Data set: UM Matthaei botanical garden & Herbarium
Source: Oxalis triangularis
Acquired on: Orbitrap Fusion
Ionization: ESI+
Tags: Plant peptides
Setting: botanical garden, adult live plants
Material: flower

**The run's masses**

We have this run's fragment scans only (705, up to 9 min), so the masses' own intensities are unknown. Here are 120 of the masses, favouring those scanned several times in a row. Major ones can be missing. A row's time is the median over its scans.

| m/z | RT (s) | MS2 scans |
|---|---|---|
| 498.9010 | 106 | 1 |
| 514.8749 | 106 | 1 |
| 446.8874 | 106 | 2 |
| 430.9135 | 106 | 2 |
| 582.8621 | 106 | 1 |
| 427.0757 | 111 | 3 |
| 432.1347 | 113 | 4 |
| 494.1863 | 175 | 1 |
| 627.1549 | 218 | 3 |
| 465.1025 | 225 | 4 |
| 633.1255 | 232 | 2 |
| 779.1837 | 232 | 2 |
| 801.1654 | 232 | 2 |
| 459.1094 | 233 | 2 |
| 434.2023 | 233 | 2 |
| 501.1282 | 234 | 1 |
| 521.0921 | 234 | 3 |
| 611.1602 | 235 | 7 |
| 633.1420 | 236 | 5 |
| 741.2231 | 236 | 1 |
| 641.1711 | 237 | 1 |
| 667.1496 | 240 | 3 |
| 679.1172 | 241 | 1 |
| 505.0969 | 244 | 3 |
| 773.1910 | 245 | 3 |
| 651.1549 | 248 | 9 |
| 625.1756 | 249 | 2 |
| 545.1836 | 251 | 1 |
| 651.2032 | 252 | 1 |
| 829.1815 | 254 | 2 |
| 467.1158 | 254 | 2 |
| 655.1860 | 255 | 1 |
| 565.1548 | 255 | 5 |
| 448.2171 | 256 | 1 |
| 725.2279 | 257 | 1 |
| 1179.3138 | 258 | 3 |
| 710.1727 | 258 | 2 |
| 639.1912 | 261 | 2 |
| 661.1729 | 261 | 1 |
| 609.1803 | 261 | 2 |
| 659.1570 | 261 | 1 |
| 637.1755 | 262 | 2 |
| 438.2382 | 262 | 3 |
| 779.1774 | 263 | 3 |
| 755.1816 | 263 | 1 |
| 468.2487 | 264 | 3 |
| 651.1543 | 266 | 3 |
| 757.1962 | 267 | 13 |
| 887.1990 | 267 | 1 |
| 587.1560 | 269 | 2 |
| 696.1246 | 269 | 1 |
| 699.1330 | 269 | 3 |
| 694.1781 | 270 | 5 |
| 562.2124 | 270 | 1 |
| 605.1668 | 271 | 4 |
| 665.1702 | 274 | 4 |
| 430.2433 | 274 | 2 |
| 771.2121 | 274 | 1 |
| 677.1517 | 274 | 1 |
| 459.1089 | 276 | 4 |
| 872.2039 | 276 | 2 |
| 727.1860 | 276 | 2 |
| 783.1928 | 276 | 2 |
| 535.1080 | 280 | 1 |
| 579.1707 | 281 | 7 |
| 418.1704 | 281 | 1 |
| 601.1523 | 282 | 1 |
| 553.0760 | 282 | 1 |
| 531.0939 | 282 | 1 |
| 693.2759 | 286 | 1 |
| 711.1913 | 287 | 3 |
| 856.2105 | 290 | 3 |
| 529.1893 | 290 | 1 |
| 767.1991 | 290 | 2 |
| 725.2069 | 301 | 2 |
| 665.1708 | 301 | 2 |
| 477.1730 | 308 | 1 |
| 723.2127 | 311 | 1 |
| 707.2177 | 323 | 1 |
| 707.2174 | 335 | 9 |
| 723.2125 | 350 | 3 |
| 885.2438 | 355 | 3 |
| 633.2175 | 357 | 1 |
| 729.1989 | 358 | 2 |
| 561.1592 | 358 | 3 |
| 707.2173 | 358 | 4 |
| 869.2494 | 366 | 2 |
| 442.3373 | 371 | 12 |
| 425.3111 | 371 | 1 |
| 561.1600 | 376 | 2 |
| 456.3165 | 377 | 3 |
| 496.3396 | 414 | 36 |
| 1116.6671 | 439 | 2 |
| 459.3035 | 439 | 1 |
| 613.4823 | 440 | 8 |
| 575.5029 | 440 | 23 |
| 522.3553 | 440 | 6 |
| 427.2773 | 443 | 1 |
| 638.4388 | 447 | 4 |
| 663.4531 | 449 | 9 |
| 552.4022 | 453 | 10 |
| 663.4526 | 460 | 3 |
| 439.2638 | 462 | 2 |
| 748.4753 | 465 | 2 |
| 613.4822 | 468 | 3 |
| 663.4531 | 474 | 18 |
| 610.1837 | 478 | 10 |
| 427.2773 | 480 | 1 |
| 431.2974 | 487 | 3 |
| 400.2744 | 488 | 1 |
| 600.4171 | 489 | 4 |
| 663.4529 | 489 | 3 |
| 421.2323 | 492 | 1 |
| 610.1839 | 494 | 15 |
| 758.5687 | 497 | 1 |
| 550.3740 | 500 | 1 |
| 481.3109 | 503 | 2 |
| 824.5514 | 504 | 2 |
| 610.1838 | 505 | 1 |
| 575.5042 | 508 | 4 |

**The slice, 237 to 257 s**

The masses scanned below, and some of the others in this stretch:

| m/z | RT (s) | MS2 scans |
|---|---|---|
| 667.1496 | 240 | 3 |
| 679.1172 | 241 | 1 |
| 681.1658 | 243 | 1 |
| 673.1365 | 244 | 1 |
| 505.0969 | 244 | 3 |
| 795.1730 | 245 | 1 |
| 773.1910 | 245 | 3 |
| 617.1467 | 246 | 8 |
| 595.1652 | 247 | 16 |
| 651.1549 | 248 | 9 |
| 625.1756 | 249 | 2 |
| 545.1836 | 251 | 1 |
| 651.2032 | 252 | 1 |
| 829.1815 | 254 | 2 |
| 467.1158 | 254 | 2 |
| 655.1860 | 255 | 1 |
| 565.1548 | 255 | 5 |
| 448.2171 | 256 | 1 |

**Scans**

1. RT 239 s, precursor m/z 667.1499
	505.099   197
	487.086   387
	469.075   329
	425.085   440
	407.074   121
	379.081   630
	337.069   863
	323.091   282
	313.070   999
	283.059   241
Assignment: Ion C29H31O18+, likely [M+H]+ of C29H30O18; structure open. (p = 0.98). Likely class: Flavonoids.
Peak formulas, by exact mass: 505.099: C23H21O13+ | 487.086: C23H19O12+ | 469.075: C23H17O11+ | 425.085: C22H17O9+ | 379.081: C21H15O7+ | 337.069: C19H13O6+ | 323.091: C19H15O5+ | 313.070: C17H13O6+ | 283.059: C16H11O5+

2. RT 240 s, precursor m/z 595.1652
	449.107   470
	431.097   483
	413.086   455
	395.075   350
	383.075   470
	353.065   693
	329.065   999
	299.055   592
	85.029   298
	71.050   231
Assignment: The ion is C27H31O15+. (p = 1.00).
Peak formulas, by exact mass: 449.107: C21H21O11+ | 431.097: C21H19O10+ | 413.086: C21H17O9+ | 383.075: C20H15O8+ | 353.065: C19H13O7+ | 329.065: C17H13O7+ | 299.055: C16H11O6+ | 85.029: C4H5O2+ | 71.050: C4H7O+

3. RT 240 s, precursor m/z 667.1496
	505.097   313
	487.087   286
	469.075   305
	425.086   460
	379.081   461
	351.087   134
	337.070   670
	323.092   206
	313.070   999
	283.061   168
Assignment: Ion C29H31O18+, likely [M+H]+ of C29H30O18; structure open. (p = 0.98). Likely class: Flavonoids.
Peak formulas, by exact mass: 505.097: C23H21O13+ | 487.087: C23H19O12+ | 469.075: C23H17O11+ | 425.086: C22H17O9+ | 379.081: C21H15O7+ | 351.087: C20H15O6+ | 337.070: C19H13O6+ | 323.092: C19H15O5+ | 313.070: C17H13O6+ | 283.061: C16H11O5+

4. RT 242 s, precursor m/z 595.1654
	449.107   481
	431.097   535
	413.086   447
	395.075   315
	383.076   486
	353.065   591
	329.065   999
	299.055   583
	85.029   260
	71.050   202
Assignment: The ion is C27H31O15+. (p = 1.00).
Peak formulas, by exact mass: 449.107: C21H21O11+ | 431.097: C21H19O10+ | 413.086: C21H17O9+ | 383.076: C20H15O8+ | 353.065: C19H13O7+ | 329.065: C17H13O7+ | 299.055: C16H11O6+ | 85.029: C4H5O2+ | 71.050: C4H7O+

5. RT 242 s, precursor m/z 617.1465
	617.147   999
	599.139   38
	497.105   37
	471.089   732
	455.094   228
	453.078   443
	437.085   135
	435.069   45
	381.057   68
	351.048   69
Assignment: Likely 2''-O-rhamnosylisoorietin, CC1OC(OC2C(c3c(O)cc4oc(-c5ccc(O)c(O)c5)cc(=O)c4c3O)OC(CO)C(O)C2O)C(O)C(O)C1O or a close isomer (C27H30O15, [M+Na]+). (p = 0.87).
Peak formulas, by exact mass: 617.147: C27H30NaO15+ (precursor) | 599.139: C27H28NaO14+ | 497.105: C23H22NaO11+ | 471.089: C21H20NaO11+ | 455.094: C21H20NaO10+ | 453.078: C21H18NaO10+ | 437.085: C21H18NaO9+ | 435.069: C21H16NaO9+ | 381.057: C18H14NaO8+ | 351.048: C17H12NaO7+
Candidates for C27H30O15 [M+Na]+, with the chance of each: 2''-O-rhamnosylisoorietin, CC1OC(OC2C(c3c(O)cc4oc(-c5ccc(O)c(O)c5)cc(=O)c4c3O)OC(CO)C(O)C2O)C(O)C(O)C1O (0.26) | Orientin 2''-O-rhamnoside, CC1OC(OC2C(c3c(O)cc(O)c4c(=O)cc(-c5ccc(O)c(O)c5)oc34)OC(CO)C(O)C2O)C(O)C(O)C1O (0.06) | CC1OC(OC2C(c3c(O)cc(O)c4c(=O)c(O)c(-c5ccc(O)cc5)oc34)OC(CO)C(O)C2O)C(O)C(O)C1O (0.03) | not listed (0.65)

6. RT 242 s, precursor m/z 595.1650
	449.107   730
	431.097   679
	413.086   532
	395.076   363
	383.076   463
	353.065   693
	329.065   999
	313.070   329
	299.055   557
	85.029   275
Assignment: Elutes with scan 5, and the two masses fit one molecule, C27H30O15, as [M+Na]+ there and [M+H]+ here. So this ion is probably C27H31O15+.
Peak formulas, by exact mass: 449.107: C21H21O11+ | 431.097: C21H19O10+ | 413.086: C21H17O9+ | 383.076: C20H15O8+ | 353.065: C19H13O7+ | 329.065: C17H13O7+ | 313.070: C17H13O6+ | 299.055: C16H11O6+ | 85.029: C4H5O2+

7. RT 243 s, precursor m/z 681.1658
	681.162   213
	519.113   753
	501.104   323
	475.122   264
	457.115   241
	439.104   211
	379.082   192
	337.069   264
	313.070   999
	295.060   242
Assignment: Tentatively O=C(O)CC(=O)OCC1OC(c2c(O)cc(O)c3c(=O)cc(-c4ccc(O)cc4)oc23)C(OC2OC(CO)C(O)C(O)C2O)C(O)C1O or a related isomer (C30H32O18, [M+H]+). (p = 0.51).
Peak formulas, by exact mass: 681.162: C30H33O18+ (precursor) | 519.113: C24H23O13+ | 501.104: C24H21O12+ | 475.122: C23H23O11+ | 457.115: C23H21O10+ | 439.104: C23H19O9+ | 379.082: C21H15O7+ | 313.070: C17H13O6+ | 295.060: C17H11O5+
Candidates for C30H32O18 [M+H]+, with the chance of each: O=C(O)CC(=O)OCC1OC(c2c(O)cc(O)c3c(=O)cc(-c4ccc(O)cc4)oc23)C(OC2OC(CO)C(O)C(O)C2O)C(O)C1O (0.42) | not listed (0.58)

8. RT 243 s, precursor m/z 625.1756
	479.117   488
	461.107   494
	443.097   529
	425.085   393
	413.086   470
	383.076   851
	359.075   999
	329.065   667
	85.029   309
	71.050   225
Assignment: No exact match. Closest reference: isovitexin 2''-O-rhamnoside, CC1OC(OC2C(c3c(O)cc4oc(-c5ccc(O)cc5)cc(=O)c4c3O)OC(CO)C(O)C2O)C(O)C(O)C1O ([M+H]+ 579.1708), shifted by +46.0055 (+CH2O2). That gives C28H32O16 ([M+H]+). The scaffold is a hypothesis.
Peak formulas, by exact mass: 479.117: C22H23O12+ | 461.107: C22H21O11+ | 443.097: C22H19O10+ | 413.086: C21H17O9+ | 383.076: C20H15O8+ | 359.075: C18H15O8+ | 329.065: C17H13O7+ | 85.029: C4H5O2+ | 71.050: C4H7O+

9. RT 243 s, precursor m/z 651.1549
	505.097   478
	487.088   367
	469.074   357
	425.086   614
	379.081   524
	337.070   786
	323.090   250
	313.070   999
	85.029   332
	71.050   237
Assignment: The ion is C29H31O17+. (p = 0.99). Likely class: Flavonoids.
Peak formulas, by exact mass: 505.097: C23H21O13+ | 487.088: C23H19O12+ | 425.086: C22H17O9+ | 379.081: C21H15O7+ | 337.070: C19H13O6+ | 313.070: C17H13O6+ | 85.029: C4H5O2+ | 71.050: C4H7O+

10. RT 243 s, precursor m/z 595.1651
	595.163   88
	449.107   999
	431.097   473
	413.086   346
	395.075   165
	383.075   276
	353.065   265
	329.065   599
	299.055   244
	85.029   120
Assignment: Comes out with scan 5, and the two masses fit one molecule, C27H30O15, as [M+Na]+ there and [M+H]+ here. So this ion is probably C27H31O15+.
Peak formulas, by exact mass: 595.163: C27H31O15+ (precursor) | 449.107: C21H21O11+ | 431.097: C21H19O10+ | 413.086: C21H17O9+ | 383.075: C20H15O8+ | 353.065: C19H13O7+ | 329.065: C17H13O7+ | 299.055: C16H11O6+ | 85.029: C4H5O2+

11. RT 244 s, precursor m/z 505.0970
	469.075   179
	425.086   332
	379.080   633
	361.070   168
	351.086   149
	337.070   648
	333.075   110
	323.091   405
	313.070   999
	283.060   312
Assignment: Ion C23H21O13+, likely [M+H]+ of C23H20O13; structure open. (p = 0.99). Likely class: Flavonoids.
Peak formulas, by exact mass: 469.075: C23H17O11+ | 425.086: C22H17O9+ | 379.080: C21H15O7+ | 361.070: C21H13O6+ | 351.086: C20H15O6+ | 337.070: C19H13O6+ | 333.075: C20H13O5+ | 323.091: C19H15O5+ | 313.070: C17H13O6+ | 283.060: C16H11O5+
Candidates for C23H20O13 [M+H]+, with the chance of each: O=C(O)C(=O)OCC1OC(c2c(O)cc3oc(-c4ccc(O)cc4)cc(=O)c3c2O)C(O)C(O)C1O (in silico) (0.17) | not listed (0.83)

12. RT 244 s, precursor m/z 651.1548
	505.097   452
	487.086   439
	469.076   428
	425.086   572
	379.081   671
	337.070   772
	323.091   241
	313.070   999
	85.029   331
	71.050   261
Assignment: The ion is C29H31O17+. (p = 0.99).
Peak formulas, by exact mass: 505.097: C23H21O13+ | 487.086: C23H19O12+ | 469.076: C23H17O11+ | 425.086: C22H17O9+ | 379.081: C21H15O7+ | 337.070: C19H13O6+ | 323.091: C19H15O5+ | 313.070: C17H13O6+ | 85.029: C4H5O2+ | 71.050: C4H7O+

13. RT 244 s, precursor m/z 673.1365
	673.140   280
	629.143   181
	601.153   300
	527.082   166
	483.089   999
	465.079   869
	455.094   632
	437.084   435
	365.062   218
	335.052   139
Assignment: Tentative composition C29H30NaO17+. (p = 0.79).
Peak formulas, by exact mass: 673.140: C29H30NaO17+ (precursor) | 483.089: C22H20NaO11+ | 465.079: C22H18NaO10+ | 455.094: C21H20NaO10+ | 437.084: C21H18NaO9+ | 335.052: C17H12NaO6+

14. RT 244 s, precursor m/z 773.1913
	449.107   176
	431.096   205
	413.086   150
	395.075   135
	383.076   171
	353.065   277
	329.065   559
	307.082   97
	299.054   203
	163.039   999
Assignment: Ion C36H37O19+, likely [M+H]+ of C36H36O19; structure open. (p = 1.00).
Peak formulas, by exact mass: 449.107: C21H21O11+ | 431.096: C21H19O10+ | 413.086: C21H17O9+ | 395.075: C21H15O8+ | 383.076: C20H15O8+ | 353.065: C19H13O7+ | 329.065: C17H13O7+ | 307.082: C15H15O7+ | 299.054: C16H11O6+ | 163.039: C9H7O3+
Candidates for C36H36O19 [M+H]+, with the chance of each: O=C(C=Cc1ccc(O)c(O)c1)OCC1OC(OC2C(c3c(O)cc4oc(-c5ccc(O)c(O)c5)cc(=O)c4c3O)OC(CO)C(O)C2O)C(O)C(O)C1O (in silico) (0.14) | O=C(C=Cc1ccc(O)c(O)c1)OCC1OC(Oc2cc3oc(-c4ccc(O)c(O)c4)cc(=O)c3c(O)c2C2OC(CO)C(O)C(O)C2O)C(O)C(O)C1O (in silico) (0.06) | not listed (0.80)

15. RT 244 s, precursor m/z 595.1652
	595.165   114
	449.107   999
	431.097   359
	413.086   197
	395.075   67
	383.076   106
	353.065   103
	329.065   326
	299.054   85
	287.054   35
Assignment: Comes out with scan 5, and together they fit one molecule, C27H30O15, as [M+Na]+ there and [M+H]+ here. That would make the ion C27H31O15+.
Peak formulas, by exact mass: 595.165: C27H31O15+ (precursor) | 449.107: C21H21O11+ | 431.097: C21H19O10+ | 413.086: C21H17O9+ | 383.076: C20H15O8+ | 353.065: C19H13O7+ | 329.065: C17H13O7+ | 299.054: C16H11O6+

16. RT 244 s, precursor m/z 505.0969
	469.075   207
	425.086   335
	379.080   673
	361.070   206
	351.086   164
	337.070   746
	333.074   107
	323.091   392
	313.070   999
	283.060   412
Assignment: The ion is C23H21O13+. (p = 1.00). Likely class: Flavonoids.
Peak formulas, by exact mass: 469.075: C23H17O11+ | 425.086: C22H17O9+ | 379.080: C21H15O7+ | 361.070: C21H13O6+ | 351.086: C20H15O6+ | 337.070: C19H13O6+ | 333.074: C20H13O5+ | 323.091: C19H15O5+ | 313.070: C17H13O6+ | 283.060: C16H11O5+

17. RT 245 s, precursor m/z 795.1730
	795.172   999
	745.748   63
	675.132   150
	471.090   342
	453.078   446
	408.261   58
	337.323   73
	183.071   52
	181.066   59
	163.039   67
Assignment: Appears at about the same time as scan 14, and together they fit one molecule, C36H36O19, as [M+H]+ there and [M+Na]+ here. That would make the ion C36H36NaO19+.
Peak formulas, by exact mass: 795.172: C36H36NaO19+ (precursor) | 471.090: C21H20NaO11+ | 453.078: C21H18NaO10+ | 163.039: C9H7O3+
Candidates for C36H36O19 [M+Na]+, with the chance of each: O=C(C=Cc1ccc(O)c(O)c1)OCC1OC(OC2C(c3c(O)cc4oc(-c5ccc(O)c(O)c5)cc(=O)c4c3O)OC(CO)C(O)C2O)C(O)C(O)C1O (in silico) (0.18) | O=C(C=Cc1ccc(O)c(O)c1)OCC1OC(Oc2cc3oc(-c4ccc(O)c(O)c4)cc(=O)c3c(O)c2C2OC(CO)C(O)C(O)C2O)C(O)C(O)C1O (in silico) (0.03) | not listed (0.79)

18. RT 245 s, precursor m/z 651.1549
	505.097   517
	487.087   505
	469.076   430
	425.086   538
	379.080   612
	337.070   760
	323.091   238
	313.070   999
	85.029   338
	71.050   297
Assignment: The ion is C29H31O17+. (p = 0.99).
Peak formulas, by exact mass: 505.097: C23H21O13+ | 487.087: C23H19O12+ | 469.076: C23H17O11+ | 425.086: C22H17O9+ | 379.080: C21H15O7+ | 337.070: C19H13O6+ | 323.091: C19H15O5+ | 313.070: C17H13O6+ | 85.029: C4H5O2+ | 71.050: C4H7O+

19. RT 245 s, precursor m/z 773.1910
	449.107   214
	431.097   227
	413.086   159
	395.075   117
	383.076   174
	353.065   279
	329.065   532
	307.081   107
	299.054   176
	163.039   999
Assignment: Ion C36H37O19+, likely [M+H]+ of C36H36O19; structure open. (p = 1.00). Likely class: Flavonoids.
Peak formulas, by exact mass: 449.107: C21H21O11+ | 431.097: C21H19O10+ | 413.086: C21H17O9+ | 395.075: C21H15O8+ | 383.076: C20H15O8+ | 353.065: C19H13O7+ | 329.065: C17H13O7+ | 307.081: C15H15O7+ | 299.054: C16H11O6+ | 163.039: C9H7O3+
Candidates for C36H36O19 [M+H]+, with the chance of each: O=C(C=Cc1ccc(O)c(O)c1)OCC1OC(OC2C(c3c(O)cc4oc(-c5ccc(O)c(O)c5)cc(=O)c4c3O)OC(CO)C(O)C2O)C(O)C(O)C1O (in silico) (0.14) | O=C(C=Cc1ccc(O)c(O)c1)OCC1OC(Oc2cc3oc(-c4ccc(O)c(O)c4)cc(=O)c3c(O)c2C2OC(CO)C(O)C(O)C2O)C(O)C(O)C1O (in silico) (0.06) | not listed (0.80)

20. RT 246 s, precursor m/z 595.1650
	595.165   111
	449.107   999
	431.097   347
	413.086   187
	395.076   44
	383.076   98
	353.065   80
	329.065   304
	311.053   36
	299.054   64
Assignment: Comes out with scan 5, and together they fit one molecule, C27H30O15, as [M+Na]+ there and [M+H]+ here. The ion is then C27H31O15+.
Peak formulas, by exact mass: 595.165: C27H31O15+ (precursor) | 449.107: C21H21O11+ | 431.097: C21H19O10+ | 413.086: C21H17O9+ | 383.076: C20H15O8+ | 353.065: C19H13O7+ | 329.065: C17H13O7+ | 299.054: C16H11O6+

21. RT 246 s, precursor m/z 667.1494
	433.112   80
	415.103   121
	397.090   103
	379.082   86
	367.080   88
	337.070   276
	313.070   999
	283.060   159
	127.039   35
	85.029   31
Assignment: Ion C29H31O18+, likely [M+H]+ of C29H30O18; structure open. (p = 0.96). Likely class: Flavonoids.
Peak formulas, by exact mass: 433.112: C21H21O10+ | 415.103: C21H19O9+ | 379.082: C21H15O7+ | 367.080: C20H15O7+ | 337.070: C19H13O6+ | 313.070: C17H13O6+ | 283.060: C16H11O5+

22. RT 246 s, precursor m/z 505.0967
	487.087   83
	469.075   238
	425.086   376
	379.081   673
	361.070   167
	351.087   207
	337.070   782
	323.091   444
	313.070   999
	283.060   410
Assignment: Ion C23H21O13+, likely [M+H]+ of C23H20O13; structure open. (p = 0.99). Likely class: Flavonoids.
Peak formulas, by exact mass: 487.087: C23H19O12+ | 469.075: C23H17O11+ | 425.086: C22H17O9+ | 379.081: C21H15O7+ | 361.070: C21H13O6+ | 351.087: C20H15O6+ | 337.070: C19H13O6+ | 323.091: C19H15O5+ | 313.070: C17H13O6+ | 283.060: C16H11O5+
Candidates for C23H20O13 [M+H]+, with the chance of each: O=C(O)C(=O)OCC1OC(c2c(O)cc3oc(-c4ccc(O)cc4)cc(=O)c3c2O)C(O)C(O)C1O (in silico) (0.17) | not listed (0.83)

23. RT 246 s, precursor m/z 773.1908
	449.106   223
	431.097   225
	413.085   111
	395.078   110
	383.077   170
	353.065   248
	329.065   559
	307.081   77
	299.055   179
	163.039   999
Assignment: Ion C36H37O19+, likely [M+H]+ of C36H36O19; structure open. (p = 0.99). Likely class: Flavonoids.
Peak formulas, by exact mass: 449.106: C21H21O11+ | 431.097: C21H19O10+ | 413.085: C21H17O9+ | 395.078: C21H15O8+ | 383.077: C20H15O8+ | 353.065: C19H13O7+ | 329.065: C17H13O7+ | 307.081: C15H15O7+ | 299.055: C16H11O6+ | 163.039: C9H7O3+
Candidates for C36H36O19 [M+H]+, with the chance of each: O=C(C=Cc1ccc(O)c(O)c1)OCC1OC(OC2C(c3c(O)cc4oc(-c5ccc(O)c(O)c5)cc(=O)c4c3O)OC(CO)C(O)C2O)C(O)C(O)C1O (in silico) (0.14) | O=C(C=Cc1ccc(O)c(O)c1)OCC1OC(Oc2cc3oc(-c4ccc(O)c(O)c4)cc(=O)c3c(O)c2C2OC(CO)C(O)C(O)C2O)C(O)C(O)C1O (in silico) (0.06) | not listed (0.80)

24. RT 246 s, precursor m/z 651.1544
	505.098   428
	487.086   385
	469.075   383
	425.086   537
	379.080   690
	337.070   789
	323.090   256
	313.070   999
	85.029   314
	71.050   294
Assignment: The ion is C29H31O17+. (p = 0.99). Likely class: Flavonoids.
Peak formulas, by exact mass: 505.098: C23H21O13+ | 487.086: C23H19O12+ | 469.075: C23H17O11+ | 425.086: C22H17O9+ | 379.080: C21H15O7+ | 337.070: C19H13O6+ | 323.090: C19H15O5+ | 313.070: C17H13O6+ | 85.029: C4H5O2+ | 71.050: C4H7O+

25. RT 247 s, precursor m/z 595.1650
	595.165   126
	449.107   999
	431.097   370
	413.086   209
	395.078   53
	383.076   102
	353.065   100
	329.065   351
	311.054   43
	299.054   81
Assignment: Appears at about the same time as scan 5, and together they fit one molecule, C27H30O15, as [M+Na]+ there and [M+H]+ here. That would make the ion C27H31O15+.
Peak formulas, by exact mass: 595.165: C27H31O15+ (precursor) | 449.107: C21H21O11+ | 431.097: C21H19O10+ | 413.086: C21H17O9+ | 383.076: C20H15O8+ | 353.065: C19H13O7+ | 329.065: C17H13O7+ | 311.054: C17H11O6+ | 299.054: C16H11O6+

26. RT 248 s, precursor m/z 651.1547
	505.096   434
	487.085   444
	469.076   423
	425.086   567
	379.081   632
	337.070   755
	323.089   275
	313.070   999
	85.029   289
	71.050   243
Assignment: The ion is C29H31O17+. (p = 0.99). Likely class: Flavonoids.
Peak formulas, by exact mass: 505.096: C23H21O13+ | 487.085: C23H19O12+ | 469.076: C23H17O11+ | 425.086: C22H17O9+ | 379.081: C21H15O7+ | 337.070: C19H13O6+ | 313.070: C17H13O6+ | 85.029: C4H5O2+ | 71.050: C4H7O+

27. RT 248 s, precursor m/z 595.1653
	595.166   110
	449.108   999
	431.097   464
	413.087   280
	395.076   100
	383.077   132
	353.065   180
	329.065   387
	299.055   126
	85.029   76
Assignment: Elutes with scan 5, and together they fit one molecule, C27H30O15, as [M+Na]+ there and [M+H]+ here. The ion is then C27H31O15+.
Peak formulas, by exact mass: 595.166: C27H31O15+ (precursor) | 449.108: C21H21O11+ | 431.097: C21H19O10+ | 413.087: C21H17O9+ | 383.077: C20H15O8+ | 353.065: C19H13O7+ | 329.065: C17H13O7+ | 299.055: C16H11O6+ | 85.029: C4H5O2+

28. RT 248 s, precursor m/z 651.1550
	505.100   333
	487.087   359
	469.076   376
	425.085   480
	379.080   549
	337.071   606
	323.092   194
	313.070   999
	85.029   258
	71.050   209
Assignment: The ion is C29H31O17+. (p = 0.99). Likely class: Flavonoids.
Peak formulas, by exact mass: 505.100: C23H21O13+ | 487.087: C23H19O12+ | 469.076: C23H17O11+ | 379.080: C21H15O7+ | 337.071: C19H13O6+ | 323.092: C19H15O5+ | 313.070: C17H13O6+ | 85.029: C4H5O2+ | 71.050: C4H7O+

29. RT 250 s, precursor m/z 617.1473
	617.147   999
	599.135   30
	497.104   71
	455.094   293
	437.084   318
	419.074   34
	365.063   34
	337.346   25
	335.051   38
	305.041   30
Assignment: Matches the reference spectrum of Saponarin. Formula C27H30O15, ion [M+Na]+, structure O=c1cc(-c2ccc(O)cc2)oc2cc(OC3OC(CO)C(O)C(O)C3O)c(C3OC(CO)C(O)C(O)C3O)c(O)c12. Regioisomers cannot be ruled out by MS2.
Peak formulas, by exact mass: 617.147: C27H30NaO15+ (precursor) | 599.135: C27H28NaO14+ | 497.104: C23H22NaO11+ | 455.094: C21H20NaO10+ | 437.084: C21H18NaO9+ | 419.074: C21H16NaO8+ | 365.063: C18H14NaO7+ | 305.041: C16H10NaO5+

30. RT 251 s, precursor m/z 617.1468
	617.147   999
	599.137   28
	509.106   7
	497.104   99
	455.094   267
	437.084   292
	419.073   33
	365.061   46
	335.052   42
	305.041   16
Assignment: [M+Na]+ of Saponarin (C27H30O15); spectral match. C1(c2c(OC3OC(CO)C(O)C(O)C3O)cc3oc(-c4ccc(O)cc4)cc(=O)c3c2O)OC(CO)C(O)C(O)C1O Regioisomers cannot be ruled out by MS2. Compound class: Phenylpropanoids and polyketides > Flavonoids.
Peak formulas, by exact mass: 617.147: C27H30NaO15+ (precursor) | 599.137: C27H28NaO14+ | 497.104: C23H22NaO11+ | 455.094: C21H20NaO10+ | 437.084: C21H18NaO9+ | 419.073: C21H16NaO8+ | 335.052: C17H12NaO6+ | 305.041: C16H10NaO5+

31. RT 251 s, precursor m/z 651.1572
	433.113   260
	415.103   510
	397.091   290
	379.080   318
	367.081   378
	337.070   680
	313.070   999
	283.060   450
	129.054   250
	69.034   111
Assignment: The ion is C29H31O17+. (p = 0.98). Likely class: Flavonoids.
Peak formulas, by exact mass: 433.113: C21H21O10+ | 415.103: C21H19O9+ | 397.091: C21H17O8+ | 379.080: C21H15O7+ | 367.081: C20H15O7+ | 337.070: C19H13O6+ | 313.070: C17H13O6+ | 283.060: C16H11O5+ | 129.054: C6H9O3+ | 69.034: C4H5O+

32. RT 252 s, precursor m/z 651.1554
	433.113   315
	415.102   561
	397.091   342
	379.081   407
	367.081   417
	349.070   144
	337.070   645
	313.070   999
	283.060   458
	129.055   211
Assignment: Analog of Isovitexin 2''-O-arabinoside (O=c1cc(-c2ccc(O)cc2)oc2cc(O)c(C3OC(CO)C(O)C(O)C3OC3OCC(O)C(O)C3O)c(O)c12); mass difference +86.0004, +C3H2O3. So [M+H]+ of C29H30O17. The link is tentative.
Peak formulas, by exact mass: 433.113: C21H21O10+ | 415.102: C21H19O9+ | 397.091: C21H17O8+ | 379.081: C21H15O7+ | 367.081: C20H15O7+ | 349.070: C20H13O6+ | 337.070: C19H13O6+ | 313.070: C17H13O6+ | 283.060: C16H11O5+

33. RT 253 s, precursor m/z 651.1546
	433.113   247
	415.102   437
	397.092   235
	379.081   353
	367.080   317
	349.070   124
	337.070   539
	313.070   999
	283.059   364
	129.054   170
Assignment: The ion is C29H31O17+. (p = 0.98). Likely class: Flavonoids.
Peak formulas, by exact mass: 433.113: C21H21O10+ | 415.102: C21H19O9+ | 397.092: C21H17O8+ | 379.081: C21H15O7+ | 367.080: C20H15O7+ | 349.070: C20H13O6+ | 337.070: C19H13O6+ | 313.070: C17H13O6+ | 283.059: C16H11O5+ | 129.054: C6H9O3+

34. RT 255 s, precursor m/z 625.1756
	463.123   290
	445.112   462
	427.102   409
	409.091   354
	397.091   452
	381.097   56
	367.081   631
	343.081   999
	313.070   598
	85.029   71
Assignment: The ion is C28H33O16+. (p = 1.00).
Peak formulas, by exact mass: 463.123: C22H23O11+ | 445.112: C22H21O10+ | 427.102: C22H19O9+ | 397.091: C21H17O8+ | 381.097: C21H17O7+ | 367.081: C20H15O7+ | 343.081: C18H15O7+ | 313.070: C17H13O6+ | 85.029: C4H5O2+

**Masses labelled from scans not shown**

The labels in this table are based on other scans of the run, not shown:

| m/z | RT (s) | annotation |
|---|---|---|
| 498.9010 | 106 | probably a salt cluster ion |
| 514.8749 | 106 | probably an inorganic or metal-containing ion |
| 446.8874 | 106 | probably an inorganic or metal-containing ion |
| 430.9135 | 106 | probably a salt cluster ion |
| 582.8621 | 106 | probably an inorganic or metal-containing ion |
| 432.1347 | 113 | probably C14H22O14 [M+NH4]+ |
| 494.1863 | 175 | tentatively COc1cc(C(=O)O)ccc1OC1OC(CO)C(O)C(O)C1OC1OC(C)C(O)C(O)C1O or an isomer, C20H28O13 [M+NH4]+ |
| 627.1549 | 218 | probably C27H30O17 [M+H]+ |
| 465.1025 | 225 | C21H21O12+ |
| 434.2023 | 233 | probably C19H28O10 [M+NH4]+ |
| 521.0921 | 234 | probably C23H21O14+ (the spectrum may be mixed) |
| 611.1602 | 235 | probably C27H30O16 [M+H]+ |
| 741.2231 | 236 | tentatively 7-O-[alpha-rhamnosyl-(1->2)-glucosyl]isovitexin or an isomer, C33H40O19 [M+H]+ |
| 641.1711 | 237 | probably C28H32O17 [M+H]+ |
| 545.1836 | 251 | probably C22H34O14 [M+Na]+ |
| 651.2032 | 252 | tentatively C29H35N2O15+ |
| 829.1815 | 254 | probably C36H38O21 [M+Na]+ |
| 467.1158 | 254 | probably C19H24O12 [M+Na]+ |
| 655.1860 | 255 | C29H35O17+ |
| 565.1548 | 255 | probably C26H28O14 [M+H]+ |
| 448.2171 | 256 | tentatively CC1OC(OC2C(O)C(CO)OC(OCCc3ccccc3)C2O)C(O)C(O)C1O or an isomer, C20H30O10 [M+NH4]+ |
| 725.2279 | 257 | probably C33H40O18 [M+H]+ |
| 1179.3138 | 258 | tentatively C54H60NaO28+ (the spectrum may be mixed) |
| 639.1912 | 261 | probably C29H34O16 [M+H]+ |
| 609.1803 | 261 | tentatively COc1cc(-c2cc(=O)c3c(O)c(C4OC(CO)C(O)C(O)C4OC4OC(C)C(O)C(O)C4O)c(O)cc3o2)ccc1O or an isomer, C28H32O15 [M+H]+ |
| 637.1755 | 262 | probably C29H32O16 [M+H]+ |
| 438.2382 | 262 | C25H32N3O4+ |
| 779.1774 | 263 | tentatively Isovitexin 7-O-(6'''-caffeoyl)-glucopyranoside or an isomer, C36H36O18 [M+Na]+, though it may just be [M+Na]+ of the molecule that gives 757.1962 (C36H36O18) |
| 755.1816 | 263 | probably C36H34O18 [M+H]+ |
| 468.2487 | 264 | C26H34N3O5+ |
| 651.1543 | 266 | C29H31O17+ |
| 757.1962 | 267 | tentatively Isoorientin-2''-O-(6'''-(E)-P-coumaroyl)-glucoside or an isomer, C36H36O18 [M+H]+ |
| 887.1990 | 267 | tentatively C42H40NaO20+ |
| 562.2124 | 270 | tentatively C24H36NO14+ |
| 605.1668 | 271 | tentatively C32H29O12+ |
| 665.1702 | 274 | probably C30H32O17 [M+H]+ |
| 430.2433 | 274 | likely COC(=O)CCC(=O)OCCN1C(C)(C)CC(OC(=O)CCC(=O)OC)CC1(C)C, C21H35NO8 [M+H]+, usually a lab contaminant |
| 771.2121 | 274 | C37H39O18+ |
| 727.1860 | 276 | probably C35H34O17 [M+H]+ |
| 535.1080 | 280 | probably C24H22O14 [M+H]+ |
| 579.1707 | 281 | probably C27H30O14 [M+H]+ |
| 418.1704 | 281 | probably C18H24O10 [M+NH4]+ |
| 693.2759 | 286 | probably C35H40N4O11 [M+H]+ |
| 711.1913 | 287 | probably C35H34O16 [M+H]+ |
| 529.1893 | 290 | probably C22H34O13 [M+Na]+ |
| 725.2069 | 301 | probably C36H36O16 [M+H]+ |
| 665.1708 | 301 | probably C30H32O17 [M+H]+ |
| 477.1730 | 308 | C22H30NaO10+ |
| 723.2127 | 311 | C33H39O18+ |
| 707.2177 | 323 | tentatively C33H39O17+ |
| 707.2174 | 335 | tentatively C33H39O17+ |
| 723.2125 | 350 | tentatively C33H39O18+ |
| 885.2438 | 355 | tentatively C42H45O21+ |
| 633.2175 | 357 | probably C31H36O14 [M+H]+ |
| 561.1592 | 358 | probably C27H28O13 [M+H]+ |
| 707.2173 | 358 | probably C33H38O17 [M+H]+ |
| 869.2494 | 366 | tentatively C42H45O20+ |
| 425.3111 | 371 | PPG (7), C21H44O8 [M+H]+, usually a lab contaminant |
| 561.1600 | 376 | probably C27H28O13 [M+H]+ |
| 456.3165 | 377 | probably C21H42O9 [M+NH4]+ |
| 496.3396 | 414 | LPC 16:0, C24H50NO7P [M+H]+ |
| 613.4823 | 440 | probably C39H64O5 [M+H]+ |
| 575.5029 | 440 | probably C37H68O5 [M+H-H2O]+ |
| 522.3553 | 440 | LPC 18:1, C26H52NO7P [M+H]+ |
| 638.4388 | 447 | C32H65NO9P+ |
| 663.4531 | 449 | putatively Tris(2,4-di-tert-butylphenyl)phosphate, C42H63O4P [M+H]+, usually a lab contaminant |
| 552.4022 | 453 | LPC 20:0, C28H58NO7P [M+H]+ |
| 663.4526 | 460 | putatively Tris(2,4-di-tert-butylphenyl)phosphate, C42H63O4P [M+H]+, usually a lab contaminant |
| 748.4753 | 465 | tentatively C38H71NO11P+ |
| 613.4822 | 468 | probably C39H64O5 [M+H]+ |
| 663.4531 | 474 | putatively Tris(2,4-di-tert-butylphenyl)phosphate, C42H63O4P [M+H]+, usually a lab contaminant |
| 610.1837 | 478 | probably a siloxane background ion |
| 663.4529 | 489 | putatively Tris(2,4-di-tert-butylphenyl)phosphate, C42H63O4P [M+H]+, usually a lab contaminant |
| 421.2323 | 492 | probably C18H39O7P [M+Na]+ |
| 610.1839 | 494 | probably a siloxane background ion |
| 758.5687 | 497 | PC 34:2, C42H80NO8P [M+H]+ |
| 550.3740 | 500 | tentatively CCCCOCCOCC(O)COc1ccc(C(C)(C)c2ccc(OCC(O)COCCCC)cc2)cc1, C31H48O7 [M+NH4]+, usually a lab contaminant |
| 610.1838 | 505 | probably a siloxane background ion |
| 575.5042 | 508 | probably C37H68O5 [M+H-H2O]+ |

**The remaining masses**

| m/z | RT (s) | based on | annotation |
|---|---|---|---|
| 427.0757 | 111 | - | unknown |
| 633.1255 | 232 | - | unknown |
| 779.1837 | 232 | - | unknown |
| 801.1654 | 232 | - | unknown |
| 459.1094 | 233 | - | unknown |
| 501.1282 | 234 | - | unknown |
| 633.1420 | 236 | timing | probably [M+Na]+ of the molecule that gives 611.1602 (C27H30O16) |
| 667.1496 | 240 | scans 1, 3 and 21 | probably C29H30O18 [M+H]+ |
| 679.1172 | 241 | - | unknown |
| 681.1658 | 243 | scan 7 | tentatively O=C(O)CC(=O)OCC1OC(c2c(O)cc(O)c3c(=O)cc(-c4ccc(O)cc4)oc23)C(OC2OC(CO)C(O)C(O)C2O)C(O)C1O or an isomer, C30H32O18 [M+H]+ |
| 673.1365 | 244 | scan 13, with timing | probably [M+Na]+ of the molecule that gives 651.1549 (C29H30O17) |
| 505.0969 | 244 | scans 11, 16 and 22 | probably C23H20O13 [M+H]+ |
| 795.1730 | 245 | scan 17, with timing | probably [M+Na]+ of the molecule that gives 773.1910 (C36H36O19) |
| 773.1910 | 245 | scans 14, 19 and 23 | probably C36H36O19 [M+H]+ |
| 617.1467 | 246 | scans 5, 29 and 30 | likely 2''-O-rhamnosylisoorietin or an isomer, C27H30O15 [M+Na]+ |
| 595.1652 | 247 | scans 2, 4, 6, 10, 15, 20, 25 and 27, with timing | probably [M+H]+ of the molecule that gives 617.1467 (likely 2''-O-rhamnosylisoorietin or an isomer) |
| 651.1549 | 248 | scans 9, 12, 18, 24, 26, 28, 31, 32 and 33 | probably C29H30O17 [M+H]+ |
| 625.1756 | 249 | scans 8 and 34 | probably C28H32O16 [M+H]+ |
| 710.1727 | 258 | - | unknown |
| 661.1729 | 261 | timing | probably [M+Na]+ of the molecule that gives 639.1912 (C29H34O16) |
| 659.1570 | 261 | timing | probably [M+Na]+ of the molecule that gives 637.1755 (C29H32O16) |
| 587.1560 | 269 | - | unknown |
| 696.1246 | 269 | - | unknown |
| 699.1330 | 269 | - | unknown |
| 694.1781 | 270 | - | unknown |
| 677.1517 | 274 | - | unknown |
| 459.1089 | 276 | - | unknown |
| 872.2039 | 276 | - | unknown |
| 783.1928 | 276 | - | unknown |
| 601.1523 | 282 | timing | probably [M+Na]+ of the molecule that gives 579.1707 (C27H30O14) |
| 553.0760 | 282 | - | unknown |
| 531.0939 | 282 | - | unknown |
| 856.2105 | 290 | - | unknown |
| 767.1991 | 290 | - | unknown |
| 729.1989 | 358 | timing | probably [M+Na]+ of the molecule that gives 707.2173 (C33H38O17) |
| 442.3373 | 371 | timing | probably [M+NH4]+ of the molecule that gives 425.3111 (PPG (7)), usually a lab contaminant |
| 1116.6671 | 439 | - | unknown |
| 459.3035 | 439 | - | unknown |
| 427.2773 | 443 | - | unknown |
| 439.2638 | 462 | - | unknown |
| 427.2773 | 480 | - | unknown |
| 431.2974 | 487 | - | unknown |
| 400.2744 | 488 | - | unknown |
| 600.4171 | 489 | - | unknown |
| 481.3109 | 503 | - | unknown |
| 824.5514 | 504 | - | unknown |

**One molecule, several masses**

- At 235 s, 2 masses probably come from one molecule, C27H30O16: 611.1602 [M+H]+ and 633.1420 [M+Na]+.
- At 245 s, 2 masses probably come from one molecule, C36H36O19: 773.1910 [M+H]+ and 795.1730 [M+Na]+.
- At 246 s, 2 masses probably come from one molecule, likely 2''-O-rhamnosylisoorietin or an isomer (C27H30O15): 617.1467 [M+Na]+ and 595.1652 [M+H]+.
- At 248 s, 2 masses probably come from one molecule, C29H30O17: 651.1549 [M+H]+ and 673.1365 [M+Na]+.
- At 261 s, 2 masses probably come from one molecule, C29H34O16: 639.1912 [M+H]+ and 661.1729 [M+Na]+.
- At 262 s, 2 masses probably come from one molecule, C29H32O16: 637.1755 [M+H]+ and 659.1570 [M+Na]+.
- At 281 s, 2 masses probably come from one molecule, C27H30O14: 579.1707 [M+H]+ and 601.1523 [M+Na]+.
- At 358 s, 2 masses probably come from one molecule, C33H38O17: 707.2173 [M+H]+ and 729.1989 [M+Na]+.
- At 371 s, 2 masses probably come from one molecule, PPG (7) (C21H44O8), usually a lab contaminant: 425.3111 [M+H]+ and 442.3373 [M+NH4]+.